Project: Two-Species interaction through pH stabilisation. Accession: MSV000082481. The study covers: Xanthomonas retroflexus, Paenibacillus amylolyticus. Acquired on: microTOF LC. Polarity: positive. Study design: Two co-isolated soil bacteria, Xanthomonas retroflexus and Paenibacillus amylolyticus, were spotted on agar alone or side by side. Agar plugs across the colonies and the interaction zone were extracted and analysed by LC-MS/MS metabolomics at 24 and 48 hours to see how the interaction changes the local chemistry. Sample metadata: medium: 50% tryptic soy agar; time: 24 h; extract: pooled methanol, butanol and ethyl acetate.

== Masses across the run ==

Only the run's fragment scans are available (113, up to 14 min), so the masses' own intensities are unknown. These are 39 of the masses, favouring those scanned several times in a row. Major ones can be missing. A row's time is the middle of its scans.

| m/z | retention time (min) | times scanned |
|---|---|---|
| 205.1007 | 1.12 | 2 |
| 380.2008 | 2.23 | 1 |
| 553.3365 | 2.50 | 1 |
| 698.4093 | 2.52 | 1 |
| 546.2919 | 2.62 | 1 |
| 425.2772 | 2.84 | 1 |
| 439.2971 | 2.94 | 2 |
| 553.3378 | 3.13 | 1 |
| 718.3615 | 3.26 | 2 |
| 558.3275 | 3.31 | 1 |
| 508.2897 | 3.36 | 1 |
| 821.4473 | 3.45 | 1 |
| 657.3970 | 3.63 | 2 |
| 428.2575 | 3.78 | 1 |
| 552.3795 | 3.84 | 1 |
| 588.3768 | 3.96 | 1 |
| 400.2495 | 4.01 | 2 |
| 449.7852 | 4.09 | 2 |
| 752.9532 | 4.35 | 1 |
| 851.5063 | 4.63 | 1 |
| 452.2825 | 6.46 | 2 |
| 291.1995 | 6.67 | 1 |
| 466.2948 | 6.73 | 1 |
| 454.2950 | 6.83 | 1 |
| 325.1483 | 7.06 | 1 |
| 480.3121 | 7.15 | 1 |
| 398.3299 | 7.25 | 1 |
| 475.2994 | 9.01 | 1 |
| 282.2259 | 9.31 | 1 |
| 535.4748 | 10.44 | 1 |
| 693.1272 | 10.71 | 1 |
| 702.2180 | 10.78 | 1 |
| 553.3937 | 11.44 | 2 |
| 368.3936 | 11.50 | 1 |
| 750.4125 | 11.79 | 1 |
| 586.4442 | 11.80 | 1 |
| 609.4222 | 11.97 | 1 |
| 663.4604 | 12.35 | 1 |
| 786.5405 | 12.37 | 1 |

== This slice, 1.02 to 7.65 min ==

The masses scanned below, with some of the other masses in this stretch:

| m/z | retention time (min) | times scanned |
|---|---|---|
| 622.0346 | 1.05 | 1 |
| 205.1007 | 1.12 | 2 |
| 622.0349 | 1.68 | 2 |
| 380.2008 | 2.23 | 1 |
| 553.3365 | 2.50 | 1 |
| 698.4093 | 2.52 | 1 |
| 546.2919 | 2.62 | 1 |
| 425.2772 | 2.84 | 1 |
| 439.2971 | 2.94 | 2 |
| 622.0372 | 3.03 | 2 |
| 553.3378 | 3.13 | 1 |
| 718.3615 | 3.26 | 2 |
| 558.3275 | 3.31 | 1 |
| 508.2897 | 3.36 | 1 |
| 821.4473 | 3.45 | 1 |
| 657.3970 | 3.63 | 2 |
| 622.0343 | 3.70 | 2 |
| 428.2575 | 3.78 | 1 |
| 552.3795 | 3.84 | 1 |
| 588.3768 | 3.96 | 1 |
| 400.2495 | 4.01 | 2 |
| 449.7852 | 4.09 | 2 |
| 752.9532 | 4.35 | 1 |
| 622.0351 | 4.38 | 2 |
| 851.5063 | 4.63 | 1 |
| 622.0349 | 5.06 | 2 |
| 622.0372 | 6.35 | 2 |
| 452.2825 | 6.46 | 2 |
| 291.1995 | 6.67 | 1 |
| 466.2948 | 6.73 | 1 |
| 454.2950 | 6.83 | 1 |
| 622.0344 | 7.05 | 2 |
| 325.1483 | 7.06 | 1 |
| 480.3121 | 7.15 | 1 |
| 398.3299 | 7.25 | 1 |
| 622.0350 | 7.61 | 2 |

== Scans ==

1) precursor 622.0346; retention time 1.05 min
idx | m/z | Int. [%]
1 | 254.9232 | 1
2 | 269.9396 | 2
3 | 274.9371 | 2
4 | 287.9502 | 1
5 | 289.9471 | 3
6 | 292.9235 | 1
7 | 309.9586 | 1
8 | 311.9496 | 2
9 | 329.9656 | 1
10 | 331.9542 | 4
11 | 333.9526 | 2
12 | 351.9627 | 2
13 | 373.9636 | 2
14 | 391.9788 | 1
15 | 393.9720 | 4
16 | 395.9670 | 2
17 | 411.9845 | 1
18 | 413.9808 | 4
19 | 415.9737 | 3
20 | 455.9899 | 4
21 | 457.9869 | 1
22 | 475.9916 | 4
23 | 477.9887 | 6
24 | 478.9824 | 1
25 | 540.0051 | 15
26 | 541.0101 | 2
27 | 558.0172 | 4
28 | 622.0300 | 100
Likely inorganic or metal-containing ion. This scan alone may not settle the call.

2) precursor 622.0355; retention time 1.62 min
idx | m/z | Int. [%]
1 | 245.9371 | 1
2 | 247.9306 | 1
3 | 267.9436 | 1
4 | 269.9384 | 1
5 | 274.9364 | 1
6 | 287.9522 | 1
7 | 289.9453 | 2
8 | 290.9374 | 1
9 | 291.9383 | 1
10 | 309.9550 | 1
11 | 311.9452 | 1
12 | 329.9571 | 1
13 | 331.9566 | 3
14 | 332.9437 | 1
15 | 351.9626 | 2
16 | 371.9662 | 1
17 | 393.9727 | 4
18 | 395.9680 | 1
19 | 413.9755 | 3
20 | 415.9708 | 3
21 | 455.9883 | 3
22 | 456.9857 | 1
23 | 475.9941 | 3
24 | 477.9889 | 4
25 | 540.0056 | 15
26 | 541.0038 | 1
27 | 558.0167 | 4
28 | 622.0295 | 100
Likely inorganic or metal-containing ion. This scan alone may not settle the call.

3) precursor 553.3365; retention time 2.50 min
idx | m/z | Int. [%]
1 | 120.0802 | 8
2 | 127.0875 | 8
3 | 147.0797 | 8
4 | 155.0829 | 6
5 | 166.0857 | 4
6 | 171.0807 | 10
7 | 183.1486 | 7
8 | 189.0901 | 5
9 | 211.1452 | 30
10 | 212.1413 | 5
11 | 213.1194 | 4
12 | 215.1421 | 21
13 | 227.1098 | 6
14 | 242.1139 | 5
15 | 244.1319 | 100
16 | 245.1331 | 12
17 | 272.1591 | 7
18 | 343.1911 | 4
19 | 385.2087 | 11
C26H45N6O7+; most likely C26H44N6O7 as [M+H]+. No structure assigned. This scan alone may not settle the call.
Candidates for C26H44N6O7 [M+H]+, with the chance of each: 0.41 CC(C)CC(N)C(=O)N1CCCC1C(=O)NC(C(=O)N1CCCC1C(=O)NC(CCC(N)=O)C(=O)O)C(C)C; 0.03 CCC(C)C(N)C(=O)N1CCCC1C(=O)NC(C(=O)N1CCCC1C(=O)NC(CCC(N)=O)C(=O)O)C(C)C (in silico); 0.56 none of these

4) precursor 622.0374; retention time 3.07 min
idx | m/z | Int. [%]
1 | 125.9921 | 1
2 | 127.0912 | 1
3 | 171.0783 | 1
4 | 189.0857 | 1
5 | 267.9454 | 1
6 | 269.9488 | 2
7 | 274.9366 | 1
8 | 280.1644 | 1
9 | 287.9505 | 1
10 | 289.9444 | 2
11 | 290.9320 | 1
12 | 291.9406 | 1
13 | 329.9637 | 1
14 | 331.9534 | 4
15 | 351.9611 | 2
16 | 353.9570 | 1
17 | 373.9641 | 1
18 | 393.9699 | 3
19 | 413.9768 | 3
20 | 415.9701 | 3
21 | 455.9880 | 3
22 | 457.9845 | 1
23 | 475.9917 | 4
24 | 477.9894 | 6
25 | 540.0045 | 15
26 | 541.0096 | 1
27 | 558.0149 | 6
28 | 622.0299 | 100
Likely inorganic or metal-containing ion. This scan alone may not settle the call.

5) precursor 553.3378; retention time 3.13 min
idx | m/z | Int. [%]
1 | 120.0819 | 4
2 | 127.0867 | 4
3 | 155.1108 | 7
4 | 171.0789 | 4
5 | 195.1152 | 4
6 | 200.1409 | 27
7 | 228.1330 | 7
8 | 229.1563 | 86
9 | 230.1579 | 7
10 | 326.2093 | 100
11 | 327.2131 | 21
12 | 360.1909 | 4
[M+H]+ of C26H44N6O7; a weak lead is CCC(C)C(NC(=O)C(N)CC(N)=O)C(=O)N1CCCC1C(=O)N1CCCC1C(=O)NC(CC(C)C)C(=O)O or something close to it. Class: Polypeptides. This scan alone may not settle the call.
Candidates for C26H44N6O7 [M+H]+, with the chance of each: 0.29 CCC(C)C(NC(=O)C(N)CC(N)=O)C(=O)N1CCCC1C(=O)N1CCCC1C(=O)NC(CC(C)C)C(=O)O; 0.04 CCC(C)C(NC(=O)C1CCCN1C(=O)C1CCCN1C(=O)C(NC(=O)C(N)CC(N)=O)C(C)CC)C(=O)O (in silico); 0.67 none of these

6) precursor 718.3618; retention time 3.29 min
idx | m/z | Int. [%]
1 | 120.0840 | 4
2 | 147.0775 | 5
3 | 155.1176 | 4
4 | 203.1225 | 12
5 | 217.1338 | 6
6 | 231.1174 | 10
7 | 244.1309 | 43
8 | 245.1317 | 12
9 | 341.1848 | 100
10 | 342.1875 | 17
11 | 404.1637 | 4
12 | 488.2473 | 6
Assigned product ions: 217.1338 C13H17N2O+, 203.1225 C9H19N2OS+. Ion formula probably C34H52N7O8S+.

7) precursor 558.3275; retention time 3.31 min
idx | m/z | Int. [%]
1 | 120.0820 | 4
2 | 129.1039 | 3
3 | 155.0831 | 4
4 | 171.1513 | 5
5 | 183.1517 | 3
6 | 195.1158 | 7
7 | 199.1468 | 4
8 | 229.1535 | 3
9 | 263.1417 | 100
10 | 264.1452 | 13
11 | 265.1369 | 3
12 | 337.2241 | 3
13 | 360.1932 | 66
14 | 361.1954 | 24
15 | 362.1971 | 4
Fragments: 171.1513 C9H19N2O+, 120.0820 C8H10N+. [M+H]+ of C29H43N5O6; probably CC(C)C(N)C(=O)NC(C(=O)N1CCCC1C(=O)N1CCCC1C(=O)NC(Cc1ccccc1)C(=O)O)C(C)C or a near isomer. Class: Polypeptides.

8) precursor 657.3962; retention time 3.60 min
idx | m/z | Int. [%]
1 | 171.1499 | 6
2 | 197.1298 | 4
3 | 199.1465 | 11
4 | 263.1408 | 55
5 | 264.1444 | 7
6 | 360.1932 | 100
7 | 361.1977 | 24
Assigned ions: 263.1408 C14H19N2O3+, 199.1465 C10H19N2O2+, 171.1499 C9H19N2O+. [M+H]+ of C34H52N6O7; probably CC(C)C(N)C(=O)NC(C(=O)NC(C(=O)N1CCCC1C(=O)N1CCCC1C(=O)NC(Cc1ccccc1)C(=O)O)C(C)C)C(C)C or a near isomer.

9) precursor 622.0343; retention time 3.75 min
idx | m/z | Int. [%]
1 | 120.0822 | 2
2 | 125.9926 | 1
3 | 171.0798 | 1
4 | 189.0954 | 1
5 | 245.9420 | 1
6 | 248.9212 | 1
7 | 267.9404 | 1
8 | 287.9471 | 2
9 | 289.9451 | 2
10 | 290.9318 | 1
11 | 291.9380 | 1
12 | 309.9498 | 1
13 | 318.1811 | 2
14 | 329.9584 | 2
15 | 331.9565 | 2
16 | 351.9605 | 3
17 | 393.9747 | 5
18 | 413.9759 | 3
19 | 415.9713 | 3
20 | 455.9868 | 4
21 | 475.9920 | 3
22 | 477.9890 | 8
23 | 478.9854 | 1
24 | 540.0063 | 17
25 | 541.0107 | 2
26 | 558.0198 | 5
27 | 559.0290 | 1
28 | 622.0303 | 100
Likely inorganic or metal-containing ion. This scan alone may not settle the call.

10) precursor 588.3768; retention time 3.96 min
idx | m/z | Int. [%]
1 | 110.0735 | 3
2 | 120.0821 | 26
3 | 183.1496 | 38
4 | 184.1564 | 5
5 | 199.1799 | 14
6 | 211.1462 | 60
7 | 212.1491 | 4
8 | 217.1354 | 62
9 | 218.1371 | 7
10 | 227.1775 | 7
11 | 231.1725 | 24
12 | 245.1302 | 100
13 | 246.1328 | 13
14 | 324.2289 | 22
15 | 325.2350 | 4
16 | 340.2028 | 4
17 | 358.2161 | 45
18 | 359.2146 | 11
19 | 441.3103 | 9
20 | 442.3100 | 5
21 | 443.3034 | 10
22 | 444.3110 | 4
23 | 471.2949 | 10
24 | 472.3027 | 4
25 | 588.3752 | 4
C31H50N5O6+; most likely C31H49N5O6 as [M+H]+. No structure assigned. Class: Polypeptides.
Candidates for C31H49N5O6 [M+H]+, with the chance of each: 0.15 CCC(C)C(NC(=O)C(NC(=O)C1CCCN1C(=O)C(N)Cc1ccccc1)C(C)CC)C(=O)NC(C(=O)O)C(C)C; 0.04 CCC(C)C(NC(=O)C1CCCN1C(=O)C(N)Cc1ccccc1)C(=O)NC(CC(C)C)C(=O)NC(C(=O)O)C(C)C; 0.81 none of these

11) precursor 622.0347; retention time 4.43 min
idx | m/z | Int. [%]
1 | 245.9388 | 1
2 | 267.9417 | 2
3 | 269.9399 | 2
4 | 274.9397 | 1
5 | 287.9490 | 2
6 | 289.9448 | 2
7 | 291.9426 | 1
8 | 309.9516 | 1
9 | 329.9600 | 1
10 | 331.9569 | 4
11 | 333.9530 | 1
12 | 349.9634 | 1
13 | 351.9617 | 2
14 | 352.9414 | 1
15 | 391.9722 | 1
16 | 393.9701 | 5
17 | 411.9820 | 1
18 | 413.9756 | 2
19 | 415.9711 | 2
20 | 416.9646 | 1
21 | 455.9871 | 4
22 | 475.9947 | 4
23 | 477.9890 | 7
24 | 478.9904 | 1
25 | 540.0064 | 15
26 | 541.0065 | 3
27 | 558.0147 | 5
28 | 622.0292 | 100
Likely inorganic or metal-containing ion. This scan alone may not settle the call.

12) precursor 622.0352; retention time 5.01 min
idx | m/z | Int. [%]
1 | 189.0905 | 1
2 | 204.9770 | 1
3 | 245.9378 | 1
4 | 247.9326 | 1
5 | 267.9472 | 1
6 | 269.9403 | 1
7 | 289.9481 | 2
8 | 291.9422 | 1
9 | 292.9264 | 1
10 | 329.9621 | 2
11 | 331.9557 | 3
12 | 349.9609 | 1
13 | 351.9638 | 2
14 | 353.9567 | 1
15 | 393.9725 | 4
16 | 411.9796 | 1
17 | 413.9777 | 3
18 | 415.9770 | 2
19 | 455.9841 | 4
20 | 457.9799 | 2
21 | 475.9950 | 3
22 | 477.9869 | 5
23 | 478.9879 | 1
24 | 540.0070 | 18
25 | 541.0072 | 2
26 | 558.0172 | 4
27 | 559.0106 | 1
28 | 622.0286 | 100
Likely inorganic or metal-containing ion. This scan alone may not settle the call.

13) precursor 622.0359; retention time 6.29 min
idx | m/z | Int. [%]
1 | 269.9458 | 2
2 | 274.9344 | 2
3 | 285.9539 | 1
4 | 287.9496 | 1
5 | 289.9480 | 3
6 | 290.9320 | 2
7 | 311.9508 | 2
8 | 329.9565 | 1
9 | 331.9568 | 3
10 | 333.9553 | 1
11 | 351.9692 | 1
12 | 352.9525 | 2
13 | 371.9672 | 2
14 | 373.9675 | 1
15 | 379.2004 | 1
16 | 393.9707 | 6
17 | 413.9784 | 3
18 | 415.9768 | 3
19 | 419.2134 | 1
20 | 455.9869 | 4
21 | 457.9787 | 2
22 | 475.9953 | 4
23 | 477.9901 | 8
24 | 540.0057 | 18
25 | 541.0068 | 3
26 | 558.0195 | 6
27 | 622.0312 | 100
Likely inorganic or metal-containing ion. This scan alone may not settle the call.

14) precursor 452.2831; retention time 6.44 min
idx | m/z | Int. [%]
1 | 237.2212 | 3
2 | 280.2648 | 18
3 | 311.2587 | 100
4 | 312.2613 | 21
C21H43NO7P+; most likely C21H42NO7P as [M+H]+. No structure assigned. Class: Glycerophospholipids.

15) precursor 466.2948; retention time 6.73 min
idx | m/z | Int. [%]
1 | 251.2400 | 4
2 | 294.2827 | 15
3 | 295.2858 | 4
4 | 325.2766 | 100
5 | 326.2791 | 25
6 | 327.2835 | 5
Assigned ions: 325.2766 C20H37O3+, 294.2827 C19H36NO+. Tentatively the lipid LPE 17:1 (C22H44NO7P, [M+H]+).

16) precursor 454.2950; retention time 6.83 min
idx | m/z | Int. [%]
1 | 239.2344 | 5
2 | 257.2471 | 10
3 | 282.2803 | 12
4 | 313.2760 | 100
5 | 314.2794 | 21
Peaks explained: 313.2760 C19H37O3+, 282.2803 C18H36NO+. Probably LPE 16:0, C21H44NO7P, as [M+H]+.

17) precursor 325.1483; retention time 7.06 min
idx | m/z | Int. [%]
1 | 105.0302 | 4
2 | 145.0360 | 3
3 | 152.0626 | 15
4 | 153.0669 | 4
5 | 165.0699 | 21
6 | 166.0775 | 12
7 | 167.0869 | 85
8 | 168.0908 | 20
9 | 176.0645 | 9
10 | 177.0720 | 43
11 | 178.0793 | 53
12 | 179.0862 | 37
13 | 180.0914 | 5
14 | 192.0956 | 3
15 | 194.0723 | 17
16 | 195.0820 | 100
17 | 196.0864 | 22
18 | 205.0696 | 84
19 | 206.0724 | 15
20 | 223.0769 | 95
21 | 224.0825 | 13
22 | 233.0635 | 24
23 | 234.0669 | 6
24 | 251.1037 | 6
Assigned product ions: 223.0769 C15H11O2+, 195.0820 C14H11O+, 179.0862 C14H11+, 177.0720 C14H9+, 167.0869 C13H11+, 165.0699 C13H9+. C20H21O4+; most likely C20H20O4 as [M+H]+. No structure assigned.
Candidates for C20H20O4 [M+H]+, with the chance of each: 0.34 diethyl (E)-2,3-diphenylbut-2-enedioate, CCOC(=O)C(=C(C(=O)OCC)c1ccccc1)c1ccccc1; 0.66 none of these

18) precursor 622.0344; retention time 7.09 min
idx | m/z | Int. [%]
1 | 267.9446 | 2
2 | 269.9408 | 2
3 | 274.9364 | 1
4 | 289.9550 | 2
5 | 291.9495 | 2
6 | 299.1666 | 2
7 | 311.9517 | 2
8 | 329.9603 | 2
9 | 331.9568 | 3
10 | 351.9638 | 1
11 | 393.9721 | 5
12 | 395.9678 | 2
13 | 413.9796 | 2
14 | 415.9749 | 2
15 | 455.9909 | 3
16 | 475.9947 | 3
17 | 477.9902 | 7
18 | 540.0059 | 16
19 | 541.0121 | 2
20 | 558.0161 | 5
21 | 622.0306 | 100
Likely inorganic or metal-containing ion. This scan alone may not settle the call.

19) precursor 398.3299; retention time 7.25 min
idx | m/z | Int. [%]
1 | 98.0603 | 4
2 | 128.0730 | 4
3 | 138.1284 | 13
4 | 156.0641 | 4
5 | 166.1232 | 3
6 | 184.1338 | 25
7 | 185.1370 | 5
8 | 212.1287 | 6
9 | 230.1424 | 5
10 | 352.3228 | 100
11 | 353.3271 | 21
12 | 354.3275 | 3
Ion formula probably C23H44NO4+.

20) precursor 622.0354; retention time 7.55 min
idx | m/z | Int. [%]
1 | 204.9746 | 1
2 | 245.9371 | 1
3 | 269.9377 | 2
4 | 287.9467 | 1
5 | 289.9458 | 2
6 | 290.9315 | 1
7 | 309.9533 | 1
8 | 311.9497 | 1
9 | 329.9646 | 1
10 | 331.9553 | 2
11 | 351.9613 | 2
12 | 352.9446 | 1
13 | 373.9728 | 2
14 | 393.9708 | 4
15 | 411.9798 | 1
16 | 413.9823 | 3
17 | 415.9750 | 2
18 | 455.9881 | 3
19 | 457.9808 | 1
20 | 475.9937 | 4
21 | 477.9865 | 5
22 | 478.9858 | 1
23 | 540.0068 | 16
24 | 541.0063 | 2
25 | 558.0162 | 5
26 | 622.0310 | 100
Likely inorganic or metal-containing ion. This scan alone may not settle the call.

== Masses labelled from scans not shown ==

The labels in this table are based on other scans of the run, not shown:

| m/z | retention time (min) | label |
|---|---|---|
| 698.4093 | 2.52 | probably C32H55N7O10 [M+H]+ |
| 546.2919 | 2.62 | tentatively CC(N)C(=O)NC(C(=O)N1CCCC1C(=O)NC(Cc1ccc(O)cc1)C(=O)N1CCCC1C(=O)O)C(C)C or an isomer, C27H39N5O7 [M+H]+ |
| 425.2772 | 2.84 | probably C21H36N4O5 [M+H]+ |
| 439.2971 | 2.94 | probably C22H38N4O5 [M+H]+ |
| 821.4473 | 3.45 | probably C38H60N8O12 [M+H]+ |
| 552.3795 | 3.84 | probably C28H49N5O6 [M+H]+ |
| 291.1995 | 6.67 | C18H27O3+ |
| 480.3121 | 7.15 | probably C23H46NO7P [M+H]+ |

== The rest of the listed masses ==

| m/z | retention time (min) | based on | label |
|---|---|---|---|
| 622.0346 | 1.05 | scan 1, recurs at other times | probably an inorganic or metal-containing ion (perhaps background, or a peak's tail) |
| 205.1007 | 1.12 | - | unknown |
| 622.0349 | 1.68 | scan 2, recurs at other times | probably an inorganic or metal-containing ion (perhaps background, or a peak's tail) |
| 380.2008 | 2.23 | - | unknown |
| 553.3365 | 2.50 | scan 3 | probably C26H44N6O7 [M+H]+ |
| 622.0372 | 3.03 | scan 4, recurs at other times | probably an inorganic or metal-containing ion (perhaps background, or a peak's tail) |
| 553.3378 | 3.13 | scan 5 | tentatively CCC(C)C(NC(=O)C(N)CC(N)=O)C(=O)N1CCCC1C(=O)N1CCCC1C(=O)NC(CC(C)C)C(=O)O or an isomer, C26H44N6O7 [M+H]+ |
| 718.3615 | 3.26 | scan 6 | tentatively C34H52N7O8S+ |
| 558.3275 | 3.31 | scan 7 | likely CC(C)C(N)C(=O)NC(C(=O)N1CCCC1C(=O)N1CCCC1C(=O)NC(Cc1ccccc1)C(=O)O)C(C)C or an isomer, C29H43N5O6 [M+H]+ |
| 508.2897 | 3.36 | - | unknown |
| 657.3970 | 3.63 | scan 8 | likely CC(C)C(N)C(=O)NC(C(=O)NC(C(=O)N1CCCC1C(=O)N1CCCC1C(=O)NC(Cc1ccccc1)C(=O)O)C(C)C)C(C)C or an isomer, C34H52N6O7 [M+H]+ |
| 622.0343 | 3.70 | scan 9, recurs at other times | probably an inorganic or metal-containing ion (perhaps background, or a peak's tail) |
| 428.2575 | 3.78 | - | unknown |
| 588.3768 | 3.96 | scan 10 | probably C31H49N5O6 [M+H]+ |
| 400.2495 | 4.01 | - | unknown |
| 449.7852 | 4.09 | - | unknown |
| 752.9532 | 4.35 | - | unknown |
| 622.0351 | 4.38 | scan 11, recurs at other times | probably an inorganic or metal-containing ion (perhaps background, or a peak's tail) |
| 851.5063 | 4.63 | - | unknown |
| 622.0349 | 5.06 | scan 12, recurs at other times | probably an inorganic or metal-containing ion (perhaps background, or a peak's tail) |
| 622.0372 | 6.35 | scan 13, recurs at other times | probably an inorganic or metal-containing ion (perhaps background, or a peak's tail) |
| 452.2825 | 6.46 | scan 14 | probably C21H42NO7P [M+H]+ |
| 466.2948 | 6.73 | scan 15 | tentatively LPE 17:1, C22H44NO7P [M+H]+ |
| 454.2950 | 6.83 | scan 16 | likely LPE 16:0, C21H44NO7P [M+H]+ |
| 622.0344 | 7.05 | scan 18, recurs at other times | probably an inorganic or metal-containing ion (perhaps background, or a peak's tail) |
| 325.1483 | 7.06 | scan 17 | probably C20H20O4 [M+H]+ |
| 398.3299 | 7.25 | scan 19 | tentatively C23H44NO4+ |
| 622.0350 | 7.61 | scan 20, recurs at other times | probably an inorganic or metal-containing ion (perhaps background, or a peak's tail) |